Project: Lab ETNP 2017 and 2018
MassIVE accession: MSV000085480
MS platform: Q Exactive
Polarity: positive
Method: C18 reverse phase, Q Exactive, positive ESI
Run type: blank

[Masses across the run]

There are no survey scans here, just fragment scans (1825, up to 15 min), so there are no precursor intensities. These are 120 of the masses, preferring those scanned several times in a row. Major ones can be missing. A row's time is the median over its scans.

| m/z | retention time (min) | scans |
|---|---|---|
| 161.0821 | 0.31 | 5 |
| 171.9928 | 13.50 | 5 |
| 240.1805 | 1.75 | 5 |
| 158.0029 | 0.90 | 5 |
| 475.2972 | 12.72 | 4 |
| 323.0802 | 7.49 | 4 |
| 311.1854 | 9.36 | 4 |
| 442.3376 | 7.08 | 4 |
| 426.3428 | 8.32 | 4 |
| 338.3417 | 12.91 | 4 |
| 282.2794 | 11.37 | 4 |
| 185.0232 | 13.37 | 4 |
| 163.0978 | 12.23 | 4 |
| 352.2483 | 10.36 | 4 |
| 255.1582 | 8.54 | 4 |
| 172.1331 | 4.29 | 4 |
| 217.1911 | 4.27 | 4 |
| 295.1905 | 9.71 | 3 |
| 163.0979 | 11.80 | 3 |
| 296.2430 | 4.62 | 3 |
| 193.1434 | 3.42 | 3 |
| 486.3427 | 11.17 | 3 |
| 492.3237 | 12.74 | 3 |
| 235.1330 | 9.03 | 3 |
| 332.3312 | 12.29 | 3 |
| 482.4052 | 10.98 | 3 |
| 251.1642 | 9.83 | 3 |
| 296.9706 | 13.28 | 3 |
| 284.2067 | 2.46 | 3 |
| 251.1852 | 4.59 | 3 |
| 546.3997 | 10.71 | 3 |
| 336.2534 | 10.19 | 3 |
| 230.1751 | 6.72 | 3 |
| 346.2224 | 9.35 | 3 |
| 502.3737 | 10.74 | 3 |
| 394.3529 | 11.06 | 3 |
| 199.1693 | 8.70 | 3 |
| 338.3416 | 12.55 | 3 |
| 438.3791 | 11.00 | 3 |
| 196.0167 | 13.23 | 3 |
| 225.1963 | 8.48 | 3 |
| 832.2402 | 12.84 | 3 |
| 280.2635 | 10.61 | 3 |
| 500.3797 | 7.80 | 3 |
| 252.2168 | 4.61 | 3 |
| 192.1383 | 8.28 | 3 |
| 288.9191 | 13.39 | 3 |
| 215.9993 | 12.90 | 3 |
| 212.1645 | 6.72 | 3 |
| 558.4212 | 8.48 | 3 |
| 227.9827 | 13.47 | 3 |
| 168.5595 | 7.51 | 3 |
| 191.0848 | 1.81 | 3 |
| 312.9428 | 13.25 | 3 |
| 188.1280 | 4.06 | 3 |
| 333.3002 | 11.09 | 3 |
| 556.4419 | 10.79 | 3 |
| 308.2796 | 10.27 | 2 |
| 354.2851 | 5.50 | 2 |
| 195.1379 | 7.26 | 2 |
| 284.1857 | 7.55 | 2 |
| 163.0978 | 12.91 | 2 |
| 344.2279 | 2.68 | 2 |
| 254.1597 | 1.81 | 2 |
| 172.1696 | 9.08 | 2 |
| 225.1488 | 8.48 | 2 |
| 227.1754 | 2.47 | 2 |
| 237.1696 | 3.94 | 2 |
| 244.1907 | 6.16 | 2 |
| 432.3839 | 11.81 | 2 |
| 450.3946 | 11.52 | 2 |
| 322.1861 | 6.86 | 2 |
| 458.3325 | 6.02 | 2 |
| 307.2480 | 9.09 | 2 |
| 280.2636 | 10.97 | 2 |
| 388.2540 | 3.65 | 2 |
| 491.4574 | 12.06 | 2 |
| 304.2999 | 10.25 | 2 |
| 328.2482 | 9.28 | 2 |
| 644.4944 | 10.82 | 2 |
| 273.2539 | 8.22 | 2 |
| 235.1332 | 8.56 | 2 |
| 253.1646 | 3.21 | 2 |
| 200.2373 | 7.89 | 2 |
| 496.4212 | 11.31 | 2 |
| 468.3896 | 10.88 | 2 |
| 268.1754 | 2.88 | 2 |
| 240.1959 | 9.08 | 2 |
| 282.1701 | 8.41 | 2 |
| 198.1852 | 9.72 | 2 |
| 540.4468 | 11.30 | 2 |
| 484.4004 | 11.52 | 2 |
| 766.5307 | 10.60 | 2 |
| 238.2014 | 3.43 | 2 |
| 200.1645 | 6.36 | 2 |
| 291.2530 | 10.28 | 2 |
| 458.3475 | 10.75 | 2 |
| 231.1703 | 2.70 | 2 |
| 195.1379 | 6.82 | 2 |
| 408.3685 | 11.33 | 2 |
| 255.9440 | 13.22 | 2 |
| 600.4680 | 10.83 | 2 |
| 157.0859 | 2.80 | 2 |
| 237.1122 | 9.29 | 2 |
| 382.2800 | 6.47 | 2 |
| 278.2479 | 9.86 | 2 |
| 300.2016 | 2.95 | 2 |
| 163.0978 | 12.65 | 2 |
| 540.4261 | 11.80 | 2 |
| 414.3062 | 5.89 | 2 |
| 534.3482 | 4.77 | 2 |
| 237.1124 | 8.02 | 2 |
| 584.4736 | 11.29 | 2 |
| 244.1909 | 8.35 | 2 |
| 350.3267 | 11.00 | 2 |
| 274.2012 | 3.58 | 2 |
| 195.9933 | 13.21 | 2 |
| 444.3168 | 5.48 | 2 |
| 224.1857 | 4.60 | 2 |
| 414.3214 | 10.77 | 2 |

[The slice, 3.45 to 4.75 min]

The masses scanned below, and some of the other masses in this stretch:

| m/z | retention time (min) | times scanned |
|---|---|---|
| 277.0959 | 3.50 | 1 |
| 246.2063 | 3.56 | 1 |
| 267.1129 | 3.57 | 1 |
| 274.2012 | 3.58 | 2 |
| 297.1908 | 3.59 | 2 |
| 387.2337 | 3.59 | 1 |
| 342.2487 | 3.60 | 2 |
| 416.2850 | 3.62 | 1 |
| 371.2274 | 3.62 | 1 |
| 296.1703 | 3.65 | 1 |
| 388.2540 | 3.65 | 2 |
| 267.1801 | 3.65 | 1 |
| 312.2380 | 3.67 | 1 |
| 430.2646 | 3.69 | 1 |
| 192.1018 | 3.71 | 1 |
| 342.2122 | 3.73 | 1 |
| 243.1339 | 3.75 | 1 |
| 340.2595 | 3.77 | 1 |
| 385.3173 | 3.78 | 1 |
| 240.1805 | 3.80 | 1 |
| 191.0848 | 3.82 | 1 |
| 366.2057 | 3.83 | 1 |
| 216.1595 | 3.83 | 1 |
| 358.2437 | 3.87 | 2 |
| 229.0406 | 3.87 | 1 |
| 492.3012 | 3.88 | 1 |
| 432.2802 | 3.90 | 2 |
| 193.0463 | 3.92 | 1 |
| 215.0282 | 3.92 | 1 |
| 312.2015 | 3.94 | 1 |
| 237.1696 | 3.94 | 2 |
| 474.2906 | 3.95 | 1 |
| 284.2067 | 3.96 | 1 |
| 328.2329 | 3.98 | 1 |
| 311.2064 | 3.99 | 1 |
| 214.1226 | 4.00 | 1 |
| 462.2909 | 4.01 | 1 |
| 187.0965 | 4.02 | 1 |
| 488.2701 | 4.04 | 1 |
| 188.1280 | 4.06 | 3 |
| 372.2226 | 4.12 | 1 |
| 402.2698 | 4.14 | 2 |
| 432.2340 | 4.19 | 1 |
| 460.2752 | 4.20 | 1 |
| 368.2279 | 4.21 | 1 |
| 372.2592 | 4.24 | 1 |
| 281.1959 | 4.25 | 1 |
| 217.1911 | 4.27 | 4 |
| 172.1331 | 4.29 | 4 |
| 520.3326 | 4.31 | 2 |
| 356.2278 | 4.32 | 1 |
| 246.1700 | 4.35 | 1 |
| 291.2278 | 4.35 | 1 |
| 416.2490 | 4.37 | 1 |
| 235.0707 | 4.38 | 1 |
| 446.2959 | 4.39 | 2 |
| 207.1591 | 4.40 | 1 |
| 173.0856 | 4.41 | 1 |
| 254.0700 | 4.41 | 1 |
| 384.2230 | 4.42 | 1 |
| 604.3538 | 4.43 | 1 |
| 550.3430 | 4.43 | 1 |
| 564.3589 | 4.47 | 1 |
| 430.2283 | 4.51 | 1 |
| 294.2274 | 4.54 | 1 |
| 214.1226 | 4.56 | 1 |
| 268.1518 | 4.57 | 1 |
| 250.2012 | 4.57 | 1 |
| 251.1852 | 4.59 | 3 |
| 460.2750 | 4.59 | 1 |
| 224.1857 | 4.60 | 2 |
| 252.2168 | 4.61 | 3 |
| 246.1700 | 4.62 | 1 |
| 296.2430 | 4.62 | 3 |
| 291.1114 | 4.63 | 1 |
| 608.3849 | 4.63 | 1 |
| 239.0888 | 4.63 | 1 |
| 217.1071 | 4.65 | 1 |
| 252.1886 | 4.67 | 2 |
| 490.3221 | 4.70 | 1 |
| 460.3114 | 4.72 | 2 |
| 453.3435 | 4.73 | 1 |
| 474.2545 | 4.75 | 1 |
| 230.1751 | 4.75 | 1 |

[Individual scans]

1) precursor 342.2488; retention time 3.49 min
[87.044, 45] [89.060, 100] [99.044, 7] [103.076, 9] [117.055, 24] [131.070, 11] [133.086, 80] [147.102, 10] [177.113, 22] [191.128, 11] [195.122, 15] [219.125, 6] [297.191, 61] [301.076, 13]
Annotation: C15H36NO7+; most likely C15H32O7 as [M+NH4]+. No structure assigned.
Assigned peaks:
87.044 C4H7O2+
89.060 C4H9O2+
99.044 C5H7O2+
103.076 C5H11O2+
117.055 C5H9O3+
131.070 C6H11O3+
133.086 C6H13O3+
147.102 C7H15O3+
177.113 C8H17O4+
195.122 C8H19O5+ (C7H17NO2 lost)
297.191 C13H29O7+ (C2H7N lost)

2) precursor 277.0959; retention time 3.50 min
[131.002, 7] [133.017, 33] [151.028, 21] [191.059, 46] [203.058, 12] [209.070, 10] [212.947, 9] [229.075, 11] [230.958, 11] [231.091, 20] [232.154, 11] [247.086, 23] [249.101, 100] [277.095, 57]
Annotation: Likely calcium adduct ion: CaC10H21O6+.

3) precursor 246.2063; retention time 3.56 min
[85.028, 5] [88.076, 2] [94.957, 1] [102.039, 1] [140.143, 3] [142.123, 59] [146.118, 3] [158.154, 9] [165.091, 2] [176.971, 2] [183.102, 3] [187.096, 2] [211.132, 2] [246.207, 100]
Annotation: C13H28NO3+; most likely C13H27NO3 as [M+H]+. No structure assigned.
Assigned peaks:
85.028 C4H5O2+
140.143 C9H18N+ (C4H10O3 lost)
142.123 C8H16NO+ (C5H12O2 lost)
146.118 C7H16NO2+ (C6H12O lost)
158.154 C9H20NO+ (C4H8O2 lost)
246.207 C13H28NO3+ precursor
Chance of each structure for C13H27NO3 [M+H]+:
CC(C)(O)CON1C(C)(C)CC(O)CC1(C)C (50%)
not listed (50%)

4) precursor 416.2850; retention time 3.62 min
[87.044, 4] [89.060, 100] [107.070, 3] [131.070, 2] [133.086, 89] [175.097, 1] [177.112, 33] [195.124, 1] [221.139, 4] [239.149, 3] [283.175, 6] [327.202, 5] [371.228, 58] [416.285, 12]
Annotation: C18H42NO9+; most likely C18H38O9 as [M+NH4]+. No structure assigned.
Assigned peaks:
87.044 C4H7O2+
89.060 C4H9O2+
133.086 C6H13O3+
177.112 C8H17O4+
221.139 C10H21O5+
283.175 C12H27O7+ (C6H15NO2 lost)
327.202 C14H31O8+ (C4H11NO lost)
371.228 C16H35O9+ (C2H7N lost)
416.285 C18H42NO9+ precursor
Chance of each structure for C18H38O9 [M+NH4]+:
3,6,9,12,15,18,21,24-octaoxahexacosan-1-ol, CCOCCOCCOCCOCCOCCOCCOCCOCCO (41%)
not listed (59%)

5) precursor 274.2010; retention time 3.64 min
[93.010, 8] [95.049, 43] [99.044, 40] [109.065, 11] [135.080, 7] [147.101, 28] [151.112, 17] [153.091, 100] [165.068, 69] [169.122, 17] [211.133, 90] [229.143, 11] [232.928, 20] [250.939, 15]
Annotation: Mass differences fit C2H7N to 229.143. By mass alone: 169.122 C10H17O2+, 147.101 C7H15O3+, 99.044 C5H7O2+.

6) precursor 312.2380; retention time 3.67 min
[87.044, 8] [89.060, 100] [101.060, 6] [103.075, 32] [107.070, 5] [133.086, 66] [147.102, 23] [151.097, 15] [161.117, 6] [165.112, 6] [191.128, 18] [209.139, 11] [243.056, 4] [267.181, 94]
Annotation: C14H34NO6+; most likely C14H30O6 as [M+NH4]+. No structure assigned.
Assigned peaks:
87.044 C4H7O2+
89.060 C4H9O2+
101.060 C5H9O2+
103.075 C5H11O2+
107.070 C4H11O3+
133.086 C6H13O3+
147.102 C7H15O3+
151.097 C6H15O4+ (C8H19NO2 lost)
161.117 C8H17O3+
165.112 C7H17O4+ (C7H17NO2 lost)
209.139 C9H21O5+ (C5H13NO lost)
267.181 C12H27O6+ (C2H7N lost)

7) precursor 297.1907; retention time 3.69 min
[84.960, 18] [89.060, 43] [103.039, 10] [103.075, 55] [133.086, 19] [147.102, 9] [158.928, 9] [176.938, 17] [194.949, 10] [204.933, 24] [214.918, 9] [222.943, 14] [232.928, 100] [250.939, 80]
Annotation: C13H29O7+; most likely C13H28O7 as [M+H]+. No structure assigned. Some main peaks are unassigned, so the spectrum may be mixed.

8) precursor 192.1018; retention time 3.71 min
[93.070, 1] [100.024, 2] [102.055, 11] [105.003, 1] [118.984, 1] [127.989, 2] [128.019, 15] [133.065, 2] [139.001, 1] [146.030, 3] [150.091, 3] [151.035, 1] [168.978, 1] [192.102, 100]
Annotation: Composition C11H14NO2+; not identified further. A better scan would help confirm this.

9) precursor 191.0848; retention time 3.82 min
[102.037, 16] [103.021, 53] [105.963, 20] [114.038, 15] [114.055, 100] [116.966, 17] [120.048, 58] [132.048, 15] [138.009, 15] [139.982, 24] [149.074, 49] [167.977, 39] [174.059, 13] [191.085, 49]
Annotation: C7H15N2O2S+; most likely C7H14N2O2S as [M+H]+. No structure assigned.
Assigned peaks:
102.037 C4H8NS+ (C3H7NO2 lost)
103.021 C4H7OS+ (C3H8N2O lost)
114.038 C5H8NS+ (C2H7NO2 lost)
114.055 C5H8NO2+ (C2H7NS lost)
120.048 C4H10NOS+ (C3H5NO lost)
132.048 C5H10NOS+ (C2H5NO lost)
149.074 C5H13N2OS+ (C2H2O lost)
174.059 C7H12NO2S+ (NH3 lost)
191.085 C7H15N2O2S+ precursor
Chance of each structure for C7H14N2O2S [M+H]+:
S-[2-(3-aminopropanoylamino)ethyl] ethanethioate, CC(=O)SCCNC(=O)CCN (20%)
CC(=O)NCCC(=O)SCCN (in silico) (4%)
not listed (76%)

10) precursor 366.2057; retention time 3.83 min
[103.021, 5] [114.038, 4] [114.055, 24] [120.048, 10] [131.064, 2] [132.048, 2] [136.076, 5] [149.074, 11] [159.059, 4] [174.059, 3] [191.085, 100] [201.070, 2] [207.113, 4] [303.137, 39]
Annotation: Tentative formulas, best first: C15H32N3O5S+, score 0.76. If right, neutral C15H31N3O5S, [M+H]+. Assuming C15H32N3O5S+: assigned ions: 303.137 C13H23N2O4S+, 159.059 C6H11N2OS+, 149.074 C5H13N2OS+, 136.076 C8H10NO+, 120.048 C4H10NOS+, 114.055 C5H8NO2+, 103.021 C4H7OS+.

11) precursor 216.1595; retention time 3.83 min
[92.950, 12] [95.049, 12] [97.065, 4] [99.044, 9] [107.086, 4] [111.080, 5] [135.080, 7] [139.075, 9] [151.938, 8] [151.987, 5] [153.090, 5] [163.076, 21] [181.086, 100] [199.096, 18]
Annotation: Ion formula probably C11H22NO3+. Some main peaks are unassigned, so the spectrum may be mixed.

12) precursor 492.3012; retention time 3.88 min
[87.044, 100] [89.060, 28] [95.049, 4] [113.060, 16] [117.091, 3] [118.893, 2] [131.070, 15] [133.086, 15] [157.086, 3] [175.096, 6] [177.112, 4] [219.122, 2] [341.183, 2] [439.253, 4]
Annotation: [M+NH4]+ of C20H42O12; a weak lead is OCCOCCOCCOCCOCCOOCCOCCOCCOCCOCCO or something close to it.
Assigned peaks:
87.044 C4H7O2+
89.060 C4H9O2+
95.049 C6H7O+
113.060 C6H9O2+
131.070 C6H11O3+
133.086 C6H13O3+
175.096 C8H15O4+
177.112 C8H17O4+
Chance of each structure for C20H42O12 [M+NH4]+:
OCCOCCOCCOCCOCCOOCCOCCOCCOCCOCCO (20%)
not listed (80%)

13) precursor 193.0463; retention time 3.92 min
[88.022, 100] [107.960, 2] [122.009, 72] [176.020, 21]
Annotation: [M+H]+ of C6H12N2OS2; best candidate, uncertain: (3-amino-3-oxopropyl) N,N-dimethylcarbamodithioate, CN(C)C(=S)SCCC(N)=O. Class: Carboxylic acids and derivatives.
Assigned peaks:
88.022 C3H6NS+ (C3H7NOS lost)
122.009 C3H8NS2+ (C3H5NO lost)
176.020 C6H10NOS2+ (NH3 lost)
Chance of each structure for C6H12N2OS2 [M+H]+:
(3-amino-3-oxopropyl) N,N-dimethylcarbamodithioate, CN(C)C(=S)SCCC(N)=O (59%)
not listed (41%)

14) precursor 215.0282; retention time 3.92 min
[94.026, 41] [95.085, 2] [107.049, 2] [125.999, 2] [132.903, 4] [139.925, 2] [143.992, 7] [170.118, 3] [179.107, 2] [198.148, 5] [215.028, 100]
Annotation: Elutes with scan 13, and together they fit one molecule, C6H12N2OS2, as [M+H]+ there and [M+Na]+ here. [M+Na]+ of C6H12N2OS2; best candidate, uncertain: (3-amino-3-oxopropyl) N,N-dimethylcarbamodithioate, CN(C)C(=S)SCCC(N)=O. Another ion of the same compound would help confirm this.
Assigned peaks:
94.026 C3H5NNaO+ (C3H7NS2 lost)
125.999 C3H5NNaOS+ (C3H7NS lost)
143.992 C3H7NNaS2+ (C3H5NO lost)
215.028 C6H12N2NaOS2+ precursor

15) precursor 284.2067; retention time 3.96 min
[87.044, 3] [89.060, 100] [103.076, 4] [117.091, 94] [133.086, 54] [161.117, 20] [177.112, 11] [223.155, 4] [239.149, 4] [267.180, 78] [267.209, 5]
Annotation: [M+NH4]+ of C12H26O6; best candidate, uncertain: 3,6,9,12,15-Pentaoxaheptadecan-1-ol, CCOCCOCCOCCOCCOCCO. Class: Organooxygen compounds.
Assigned peaks:
89.060 C4H9O2+
103.076 C5H11O2+
117.091 C6H13O2+
133.086 C6H13O3+
239.149 C10H23O6+ (C2H7N lost)
267.180 C12H27O6+ (NH3 lost)
Chance of each structure for C12H26O6 [M+NH4]+:
3,6,9,12,15-Pentaoxaheptadecan-1-ol, CCOCCOCCOCCOCCOCCO (60%)
not listed (40%)

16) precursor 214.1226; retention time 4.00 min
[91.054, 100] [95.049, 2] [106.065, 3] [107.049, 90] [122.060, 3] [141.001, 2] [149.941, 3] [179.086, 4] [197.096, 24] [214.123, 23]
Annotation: Composition C14H16NO+; not identified further.
Assigned peaks:
91.054 C7H7+ (C7H9NO lost)
107.049 C7H7O+ (C7H9N lost)
179.086 C14H11+ (H2O + NH3 lost)
197.096 C14H13O+ (NH3 lost)
214.123 C14H16NO+ precursor

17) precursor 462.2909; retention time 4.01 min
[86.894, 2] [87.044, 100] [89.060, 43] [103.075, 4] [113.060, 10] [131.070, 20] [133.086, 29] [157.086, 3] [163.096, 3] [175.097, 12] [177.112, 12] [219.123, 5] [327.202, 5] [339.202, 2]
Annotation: [M+NH4]+ of C19H40O11; a weak lead is OCCOCCOCCOCCOCCOCCOCCOCCOCCOCO or something close to it.
Assigned peaks:
87.044 C4H7O2+
89.060 C4H9O2+
103.075 C5H11O2+
113.060 C6H9O2+
131.070 C6H11O3+
133.086 C6H13O3+
175.097 C8H15O4+
177.112 C8H17O4+
219.123 C10H19O5+
327.202 C14H31O8+ (C5H13NO3 lost)

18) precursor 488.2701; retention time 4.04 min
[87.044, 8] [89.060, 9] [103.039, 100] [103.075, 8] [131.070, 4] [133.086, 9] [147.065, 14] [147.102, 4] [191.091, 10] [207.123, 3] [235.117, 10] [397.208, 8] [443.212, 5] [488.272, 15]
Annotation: C20H42NO12+; most likely C20H38O12 as [M+NH4]+. No structure assigned.
Assigned peaks:
87.044 C4H7O2+
89.060 C4H9O2+
103.039 C4H7O3+
103.075 C5H11O2+
133.086 C6H13O3+
147.065 C6H11O4+
191.091 C8H15O5+
235.117 C10H19O6+
397.208 C17H33O10+ (C3H9NO2 lost)
443.212 C18H35O12+ (C2H7N lost)
488.272 C20H42NO12+ precursor
Chance of each structure for C20H38O12 [M+NH4]+:
CCOC(=O)COCCOCCOCCOCCOCCOCCOCCOCC(=O)O (in silico) (15%)
COC(=O)CCOCCOCCOCCOCCOCCOCCOCCOCC(=O)O (13%)
COC(=O)COCCOCCOCCOCCOCCOCCOCCOCC(=O)OC (4%)
CC(=O)OCCOCCOCCOCCOCCOCCOCCOCCOCC(=O)O (3%)
not listed (65%)

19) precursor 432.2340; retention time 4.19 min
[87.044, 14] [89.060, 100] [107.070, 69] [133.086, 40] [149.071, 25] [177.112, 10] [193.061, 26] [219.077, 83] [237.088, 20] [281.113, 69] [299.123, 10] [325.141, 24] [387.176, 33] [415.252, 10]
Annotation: Mass differences fit C2H7N to 387.176. By mass alone: 133.086 C6H13O3+, 107.070 C4H11O3+, 89.060 C4H9O2+, 87.044 C4H7O2+. Possible markers: 133.086 (polyethylene glycol unit), 89.060 (polyethylene glycol unit).

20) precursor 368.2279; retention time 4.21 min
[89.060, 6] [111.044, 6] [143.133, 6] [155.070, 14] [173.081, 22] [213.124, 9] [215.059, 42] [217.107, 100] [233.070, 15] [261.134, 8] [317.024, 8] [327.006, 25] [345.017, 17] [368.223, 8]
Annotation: By mass alone: 155.070 C8H11O3+, 111.044 C6H7O2+, 89.060 C4H9O2+.

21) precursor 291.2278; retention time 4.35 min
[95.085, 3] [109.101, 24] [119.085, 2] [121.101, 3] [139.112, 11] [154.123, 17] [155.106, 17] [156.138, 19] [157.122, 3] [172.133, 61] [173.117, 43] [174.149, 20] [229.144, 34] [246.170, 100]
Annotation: C14H31N2O4+; most likely C14H27NO4 as [M+NH4]+. No structure assigned.
Assigned peaks:
109.101 C8H13+
139.112 C9H15O+
154.123 C9H16NO+
155.106 C9H15O2+
156.138 C9H18NO+ (C5H13NO3 lost)
172.133 C9H18NO2+ (C5H13NO2 lost)
173.117 C9H17O3+ (C5H14N2O lost)
174.149 C9H20NO2+ (C5H11NO2 lost)
246.170 C12H24NO4+ (C2H7N lost)

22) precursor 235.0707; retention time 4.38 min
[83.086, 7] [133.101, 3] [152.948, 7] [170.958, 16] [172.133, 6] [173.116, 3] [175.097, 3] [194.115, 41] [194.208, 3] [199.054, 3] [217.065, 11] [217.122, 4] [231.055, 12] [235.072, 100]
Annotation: By mass alone: 83.086 C6H11+.

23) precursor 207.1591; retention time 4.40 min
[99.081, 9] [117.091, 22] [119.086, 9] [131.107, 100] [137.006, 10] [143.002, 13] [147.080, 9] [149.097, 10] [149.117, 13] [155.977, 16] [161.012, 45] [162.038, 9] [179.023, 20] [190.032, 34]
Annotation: C10H23O4+; most likely C10H22O4 as [M+H]+. No structure assigned.

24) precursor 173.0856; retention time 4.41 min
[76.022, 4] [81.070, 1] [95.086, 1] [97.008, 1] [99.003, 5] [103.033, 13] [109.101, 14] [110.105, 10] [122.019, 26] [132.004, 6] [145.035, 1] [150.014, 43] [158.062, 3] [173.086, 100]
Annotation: Ion formula probably C6H13N4S+. The call may need more than this one scan.

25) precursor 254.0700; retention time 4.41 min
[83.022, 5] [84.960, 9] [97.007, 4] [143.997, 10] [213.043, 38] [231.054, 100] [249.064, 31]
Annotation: Likely metal adduct ion.

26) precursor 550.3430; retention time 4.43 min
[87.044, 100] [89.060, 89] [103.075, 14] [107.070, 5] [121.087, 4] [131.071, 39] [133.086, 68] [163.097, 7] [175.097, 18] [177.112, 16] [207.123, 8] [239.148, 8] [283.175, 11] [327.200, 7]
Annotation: C23H52NO13+; most likely C23H48O13 as [M+NH4]+. No structure assigned.
Assigned peaks:
87.044 C4H7O2+
89.060 C4H9O2+
103.075 C5H11O2+
107.070 C4H11O3+
121.087 C5H13O3+
131.071 C6H11O3+
133.086 C6H13O3+
163.097 C7H15O4+
175.097 C8H15O4+
177.112 C8H17O4+
207.123 C9H19O5+
239.148 C10H23O6+
283.175 C12H27O7+

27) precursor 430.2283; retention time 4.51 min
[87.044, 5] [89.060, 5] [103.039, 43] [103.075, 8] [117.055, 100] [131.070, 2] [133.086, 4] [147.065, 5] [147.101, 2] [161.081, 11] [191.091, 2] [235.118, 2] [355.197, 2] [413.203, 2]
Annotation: Likely COC(=O)COCCOCCOCCOCCOCCOCCOCC(=O)O (C17H32O11, [M+NH4]+).
Assigned peaks:
87.044 C4H7O2+
89.060 C4H9O2+
103.039 C4H7O3+
103.075 C5H11O2+
117.055 C5H9O3+ (piece *CCOCC(=O)OC)
133.086 C6H13O3+
147.065 C6H11O4+
161.081 C7H13O4+ (piece *CCOCCOCC(=O)OC)
Chance of each structure for C17H32O11 [M+NH4]+:
COC(=O)COCCOCCOCCOCCOCCOCCOCC(=O)O (74%)
not listed (26%)

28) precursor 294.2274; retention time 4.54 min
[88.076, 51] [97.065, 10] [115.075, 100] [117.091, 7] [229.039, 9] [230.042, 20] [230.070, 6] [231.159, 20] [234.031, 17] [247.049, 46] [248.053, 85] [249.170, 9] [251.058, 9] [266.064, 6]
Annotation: Ion formula probably C14H32NO5+.
Assigned peaks:
88.076 C4H10NO+
97.065 C6H9O+
115.075 C6H11O2+
117.091 C6H13O2+ (C8H19NO3 lost)
231.159 C12H23O4+
249.170 C12H25O5+ (C2H7N lost)

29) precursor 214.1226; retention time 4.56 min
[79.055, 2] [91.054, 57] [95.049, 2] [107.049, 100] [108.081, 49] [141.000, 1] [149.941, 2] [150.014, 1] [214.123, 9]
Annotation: [M+H]+ of C14H15NO; a weak lead is 2-[(benzylamino)methyl]phenol, Oc1ccccc1CNCc1ccccc1 or something close to it.
Assigned peaks:
91.054 C7H7+ (C7H9NO lost)
107.049 C7H7O+ (C7H9N lost)
108.081 C7H10N+ (C7H6O lost)
214.123 C14H16NO+ precursor
Chance of each structure for C14H15NO [M+H]+:
2-[(benzylamino)methyl]phenol, Oc1ccccc1CNCc1ccccc1 (31%)
not listed (69%)

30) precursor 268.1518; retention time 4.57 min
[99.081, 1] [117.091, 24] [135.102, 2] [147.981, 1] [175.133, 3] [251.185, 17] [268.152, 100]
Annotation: Ion formula probably C12H23NNaO4+. Another ion of the same compound would help confirm this.
Assigned peaks:
99.081 C6H11O+ (C6H12NNaO3 lost)
117.091 C6H13O2+ (C6H10NNaO2 lost)
135.102 C6H15O3+ (C6H8NNaO lost)
175.133 C9H19O3+ (C3H4NNaO lost)
268.152 C12H23NNaO4+ precursor

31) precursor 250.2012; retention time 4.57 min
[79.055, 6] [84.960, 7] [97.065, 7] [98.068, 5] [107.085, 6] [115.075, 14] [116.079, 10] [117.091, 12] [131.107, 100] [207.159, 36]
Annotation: Tentative formulas, best first: C12H28NO4+, score 0.90. Assuming C12H28NO4+: assigned product ions: 207.159 C10H23O4+, 131.107 C7H15O2+, 117.091 C6H13O2+, 115.075 C6H11O2+, 107.085 C8H11+, 97.065 C6H9O+, 79.055 C6H7+.

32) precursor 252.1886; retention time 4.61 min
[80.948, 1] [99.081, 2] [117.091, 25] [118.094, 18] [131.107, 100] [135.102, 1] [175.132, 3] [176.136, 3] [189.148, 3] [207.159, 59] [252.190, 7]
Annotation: C12H27O5+; most likely C12H26O5 as [M+H]+. No structure assigned. What was isolated is the M+1 isotope of that ion.

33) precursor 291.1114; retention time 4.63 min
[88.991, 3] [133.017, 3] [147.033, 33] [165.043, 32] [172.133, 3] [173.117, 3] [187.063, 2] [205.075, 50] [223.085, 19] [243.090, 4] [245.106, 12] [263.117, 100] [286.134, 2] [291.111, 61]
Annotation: Likely calcium adduct ion: CaC11H23O6+.

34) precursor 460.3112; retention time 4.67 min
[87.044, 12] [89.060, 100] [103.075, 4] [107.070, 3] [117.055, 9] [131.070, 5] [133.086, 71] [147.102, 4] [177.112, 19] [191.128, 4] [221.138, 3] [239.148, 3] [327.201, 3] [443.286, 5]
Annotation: [M+NH4]+ of C20H42O10; best candidate, uncertain: PEG-10EO, CCOCCOCCOCCOCCOCCOCCOCCOCCOCCO. Class: Organooxygen compounds.
Assigned peaks:
87.044 C4H7O2+
89.060 C4H9O2+
117.055 C5H9O3+
131.070 C6H11O3+
133.086 C6H13O3+
147.102 C7H15O3+
177.112 C8H17O4+
443.286 C20H43O10+ (NH3 lost)
Chance of each structure for C20H42O10 [M+NH4]+:
PEG-10EO, CCOCCOCCOCCOCCOCCOCCOCCOCCOCCO (52%)
not listed (48%)

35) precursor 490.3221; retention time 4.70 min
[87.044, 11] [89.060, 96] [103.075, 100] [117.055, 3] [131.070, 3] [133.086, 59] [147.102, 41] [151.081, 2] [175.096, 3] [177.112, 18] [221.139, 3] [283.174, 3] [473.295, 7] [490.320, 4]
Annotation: Likely COCCOCCOCCOCCOCCOCCOCCOCCOCCOCCO (C21H44O11, [M+NH4]+). Class: Organooxygen compounds.
Assigned peaks:
87.044 C4H7O2+
89.060 C4H9O2+
103.075 C5H11O2+ (piece *CCOCCOC)
133.086 C6H13O3+
147.102 C7H15O3+ (piece *CCOCCOCCOC)
177.112 C8H17O4+
473.295 C21H45O11+ (NH3 lost)
490.320 C21H48NO11+ precursor
Chance of each structure for C21H44O11 [M+NH4]+:
COCCOCCOCCOCCOCCOCCOCCOCCOCCOCCO (75%)
not listed (25%)

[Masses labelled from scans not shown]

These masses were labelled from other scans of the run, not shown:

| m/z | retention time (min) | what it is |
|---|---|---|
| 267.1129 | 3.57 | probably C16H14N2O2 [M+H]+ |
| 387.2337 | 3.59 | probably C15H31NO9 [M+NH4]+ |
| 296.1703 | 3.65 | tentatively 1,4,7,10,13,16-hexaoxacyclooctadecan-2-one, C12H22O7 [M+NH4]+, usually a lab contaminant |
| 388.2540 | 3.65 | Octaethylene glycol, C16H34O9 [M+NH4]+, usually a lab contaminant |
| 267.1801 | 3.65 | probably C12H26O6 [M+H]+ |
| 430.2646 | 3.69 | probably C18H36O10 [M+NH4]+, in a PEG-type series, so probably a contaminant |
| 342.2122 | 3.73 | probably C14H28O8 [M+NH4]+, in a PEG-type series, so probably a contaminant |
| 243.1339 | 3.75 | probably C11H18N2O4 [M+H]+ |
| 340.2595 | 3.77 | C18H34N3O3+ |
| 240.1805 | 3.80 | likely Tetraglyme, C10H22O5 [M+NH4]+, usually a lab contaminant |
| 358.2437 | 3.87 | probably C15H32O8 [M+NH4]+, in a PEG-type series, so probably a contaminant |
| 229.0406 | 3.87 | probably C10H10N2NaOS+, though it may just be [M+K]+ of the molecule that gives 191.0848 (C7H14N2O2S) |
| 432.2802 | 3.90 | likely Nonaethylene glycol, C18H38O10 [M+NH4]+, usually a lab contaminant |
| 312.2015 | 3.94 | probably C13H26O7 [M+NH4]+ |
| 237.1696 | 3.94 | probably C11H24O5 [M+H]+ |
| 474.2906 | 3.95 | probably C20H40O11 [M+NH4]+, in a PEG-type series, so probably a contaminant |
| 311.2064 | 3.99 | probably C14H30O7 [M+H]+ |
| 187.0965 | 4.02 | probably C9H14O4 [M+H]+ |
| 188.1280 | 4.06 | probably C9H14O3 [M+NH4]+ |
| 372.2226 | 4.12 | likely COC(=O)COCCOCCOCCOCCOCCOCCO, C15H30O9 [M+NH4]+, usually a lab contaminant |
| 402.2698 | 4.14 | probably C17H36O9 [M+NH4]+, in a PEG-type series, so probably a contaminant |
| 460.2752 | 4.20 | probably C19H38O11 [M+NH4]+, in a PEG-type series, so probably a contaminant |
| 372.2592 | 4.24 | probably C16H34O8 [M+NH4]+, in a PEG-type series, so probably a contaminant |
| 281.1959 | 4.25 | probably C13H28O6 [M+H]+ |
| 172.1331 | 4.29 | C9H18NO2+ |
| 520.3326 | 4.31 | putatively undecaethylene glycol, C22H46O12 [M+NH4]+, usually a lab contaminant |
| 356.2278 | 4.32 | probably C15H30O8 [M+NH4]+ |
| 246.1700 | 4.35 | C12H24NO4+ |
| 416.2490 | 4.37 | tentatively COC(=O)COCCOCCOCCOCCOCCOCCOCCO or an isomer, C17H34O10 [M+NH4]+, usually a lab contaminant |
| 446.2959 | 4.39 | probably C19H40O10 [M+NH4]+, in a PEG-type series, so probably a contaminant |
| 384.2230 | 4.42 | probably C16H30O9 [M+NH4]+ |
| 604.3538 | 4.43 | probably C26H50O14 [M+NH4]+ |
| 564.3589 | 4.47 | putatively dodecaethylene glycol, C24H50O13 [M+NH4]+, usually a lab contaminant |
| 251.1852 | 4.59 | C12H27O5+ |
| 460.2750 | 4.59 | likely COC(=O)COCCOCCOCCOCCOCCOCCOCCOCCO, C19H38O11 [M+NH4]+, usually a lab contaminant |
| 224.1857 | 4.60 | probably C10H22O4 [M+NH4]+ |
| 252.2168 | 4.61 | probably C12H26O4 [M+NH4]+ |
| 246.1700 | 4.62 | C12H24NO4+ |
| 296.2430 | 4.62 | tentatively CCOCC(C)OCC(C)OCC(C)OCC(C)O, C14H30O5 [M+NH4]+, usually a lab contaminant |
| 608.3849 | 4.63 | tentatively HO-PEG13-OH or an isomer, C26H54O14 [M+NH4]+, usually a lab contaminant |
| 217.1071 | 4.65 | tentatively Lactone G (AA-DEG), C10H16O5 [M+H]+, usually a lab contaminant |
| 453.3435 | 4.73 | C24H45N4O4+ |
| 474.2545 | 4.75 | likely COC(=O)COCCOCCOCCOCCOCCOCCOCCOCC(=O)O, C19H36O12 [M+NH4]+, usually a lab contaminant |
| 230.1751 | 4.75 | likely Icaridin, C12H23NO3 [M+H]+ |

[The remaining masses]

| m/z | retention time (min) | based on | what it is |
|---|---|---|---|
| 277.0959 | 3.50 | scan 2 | probably a calcium adduct ion |
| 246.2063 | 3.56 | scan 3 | probably C13H27NO3 [M+H]+ |
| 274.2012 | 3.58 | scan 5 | no label |
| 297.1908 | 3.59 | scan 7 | probably C13H28O7 [M+H]+ (the spectrum may be mixed) |
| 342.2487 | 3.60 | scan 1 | probably C15H32O7 [M+NH4]+ |
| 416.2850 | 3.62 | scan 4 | probably C18H38O9 [M+NH4]+, in a PEG-type series, so probably a contaminant |
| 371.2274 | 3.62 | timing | probably [M+H]+ of the molecule that gives 388.2540 (Octaethylene glycol), usually a lab contaminant |
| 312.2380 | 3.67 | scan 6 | probably C14H30O6 [M+NH4]+ |
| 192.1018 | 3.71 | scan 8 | probably C11H14NO2+ |
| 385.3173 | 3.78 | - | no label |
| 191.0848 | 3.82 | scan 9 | probably C7H14N2O2S [M+H]+ |
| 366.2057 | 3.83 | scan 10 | no label |
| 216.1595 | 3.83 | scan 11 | tentatively C11H22NO3+ (the spectrum may be mixed) |
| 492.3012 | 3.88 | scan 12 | tentatively OCCOCCOCCOCCOCCOOCCOCCOCCOCCOCCO or an isomer, C20H42O12 [M+NH4]+, usually a lab contaminant |
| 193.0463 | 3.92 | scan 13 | tentatively (3-amino-3-oxopropyl) N,N-dimethylcarbamodithioate, C6H12N2OS2 [M+H]+, usually a lab contaminant |
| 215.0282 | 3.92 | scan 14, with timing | probably [M+Na]+ of the molecule that gives 193.0463 (C6H12N2OS2), usually a lab contaminant |
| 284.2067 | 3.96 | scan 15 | tentatively 3,6,9,12,15-Pentaoxaheptadecan-1-ol, C12H26O6 [M+NH4]+, usually a lab contaminant |
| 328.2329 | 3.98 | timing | probably [M+NH4]+ of the molecule that gives 311.2064 (C14H30O7) |
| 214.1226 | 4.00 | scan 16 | C14H16NO+ |
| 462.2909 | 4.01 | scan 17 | tentatively OCCOCCOCCOCCOCCOCCOCCOCCOCCOCO or an isomer, C19H40O11 [M+NH4]+, usually a lab contaminant |
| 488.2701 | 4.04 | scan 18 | probably C20H38O12 [M+NH4]+ |
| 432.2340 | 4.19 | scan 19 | no label |
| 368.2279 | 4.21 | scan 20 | no label |
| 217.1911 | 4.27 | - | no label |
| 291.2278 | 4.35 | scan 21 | probably C14H27NO4 [M+NH4]+ |
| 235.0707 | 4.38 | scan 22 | no label |
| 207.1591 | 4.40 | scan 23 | probably C10H22O4 [M+H]+ |
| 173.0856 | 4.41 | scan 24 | tentatively C6H13N4S+ |
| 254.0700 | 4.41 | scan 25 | probably a metal adduct ion |
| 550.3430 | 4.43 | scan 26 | probably C23H48O13 [M+NH4]+ |
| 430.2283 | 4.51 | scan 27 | likely COC(=O)COCCOCCOCCOCCOCCOCCOCC(=O)O, C17H32O11 [M+NH4]+, usually a lab contaminant |
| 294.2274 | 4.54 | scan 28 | tentatively C14H32NO5+ |
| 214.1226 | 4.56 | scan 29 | tentatively 2-[(benzylamino)methyl]phenol or an isomer, C14H15NO [M+H]+ |
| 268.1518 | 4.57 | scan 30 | tentatively C12H23NNaO4+ |
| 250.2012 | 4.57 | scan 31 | no label |
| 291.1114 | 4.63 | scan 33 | probably a calcium adduct ion |
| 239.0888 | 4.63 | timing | probably [M+Na]+ of the molecule that gives 217.1071 (tentatively Lactone G (AA-DEG)), usually a lab contaminant |
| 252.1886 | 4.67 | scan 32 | perhaps an isotope peak of C12H27O5+ |
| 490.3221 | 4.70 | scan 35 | likely COCCOCCOCCOCCOCCOCCOCCOCCOCCOCCO, C21H44O11 [M+NH4]+, usually a lab contaminant |
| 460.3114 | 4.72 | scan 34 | tentatively PEG-10EO, C20H42O10 [M+NH4]+, usually a lab contaminant |

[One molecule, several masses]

- At 3.65 min, 2 masses probably come from one molecule, Octaethylene glycol (C16H34O9), usually a lab contaminant: 388.2540 [M+NH4]+ and 371.2274 [M+H]+.
- At 3.92 min, 2 masses probably come from one molecule, tentatively (3-amino-3-oxopropyl) N,N-dimethylcarbamodithioate (C6H12N2OS2), usually a lab contaminant: 193.0463 [M+H]+ and 215.0282 [M+Na]+.
- At 3.99 min, 2 masses probably come from one molecule, C14H30O7: 311.2064 [M+H]+ and 328.2329 [M+NH4]+.
- At 4.65 min, 2 masses probably come from one molecule, tentatively Lactone G (AA-DEG) (C10H16O5), usually a lab contaminant: 217.1071 [M+H]+ and 239.0888 [M+Na]+.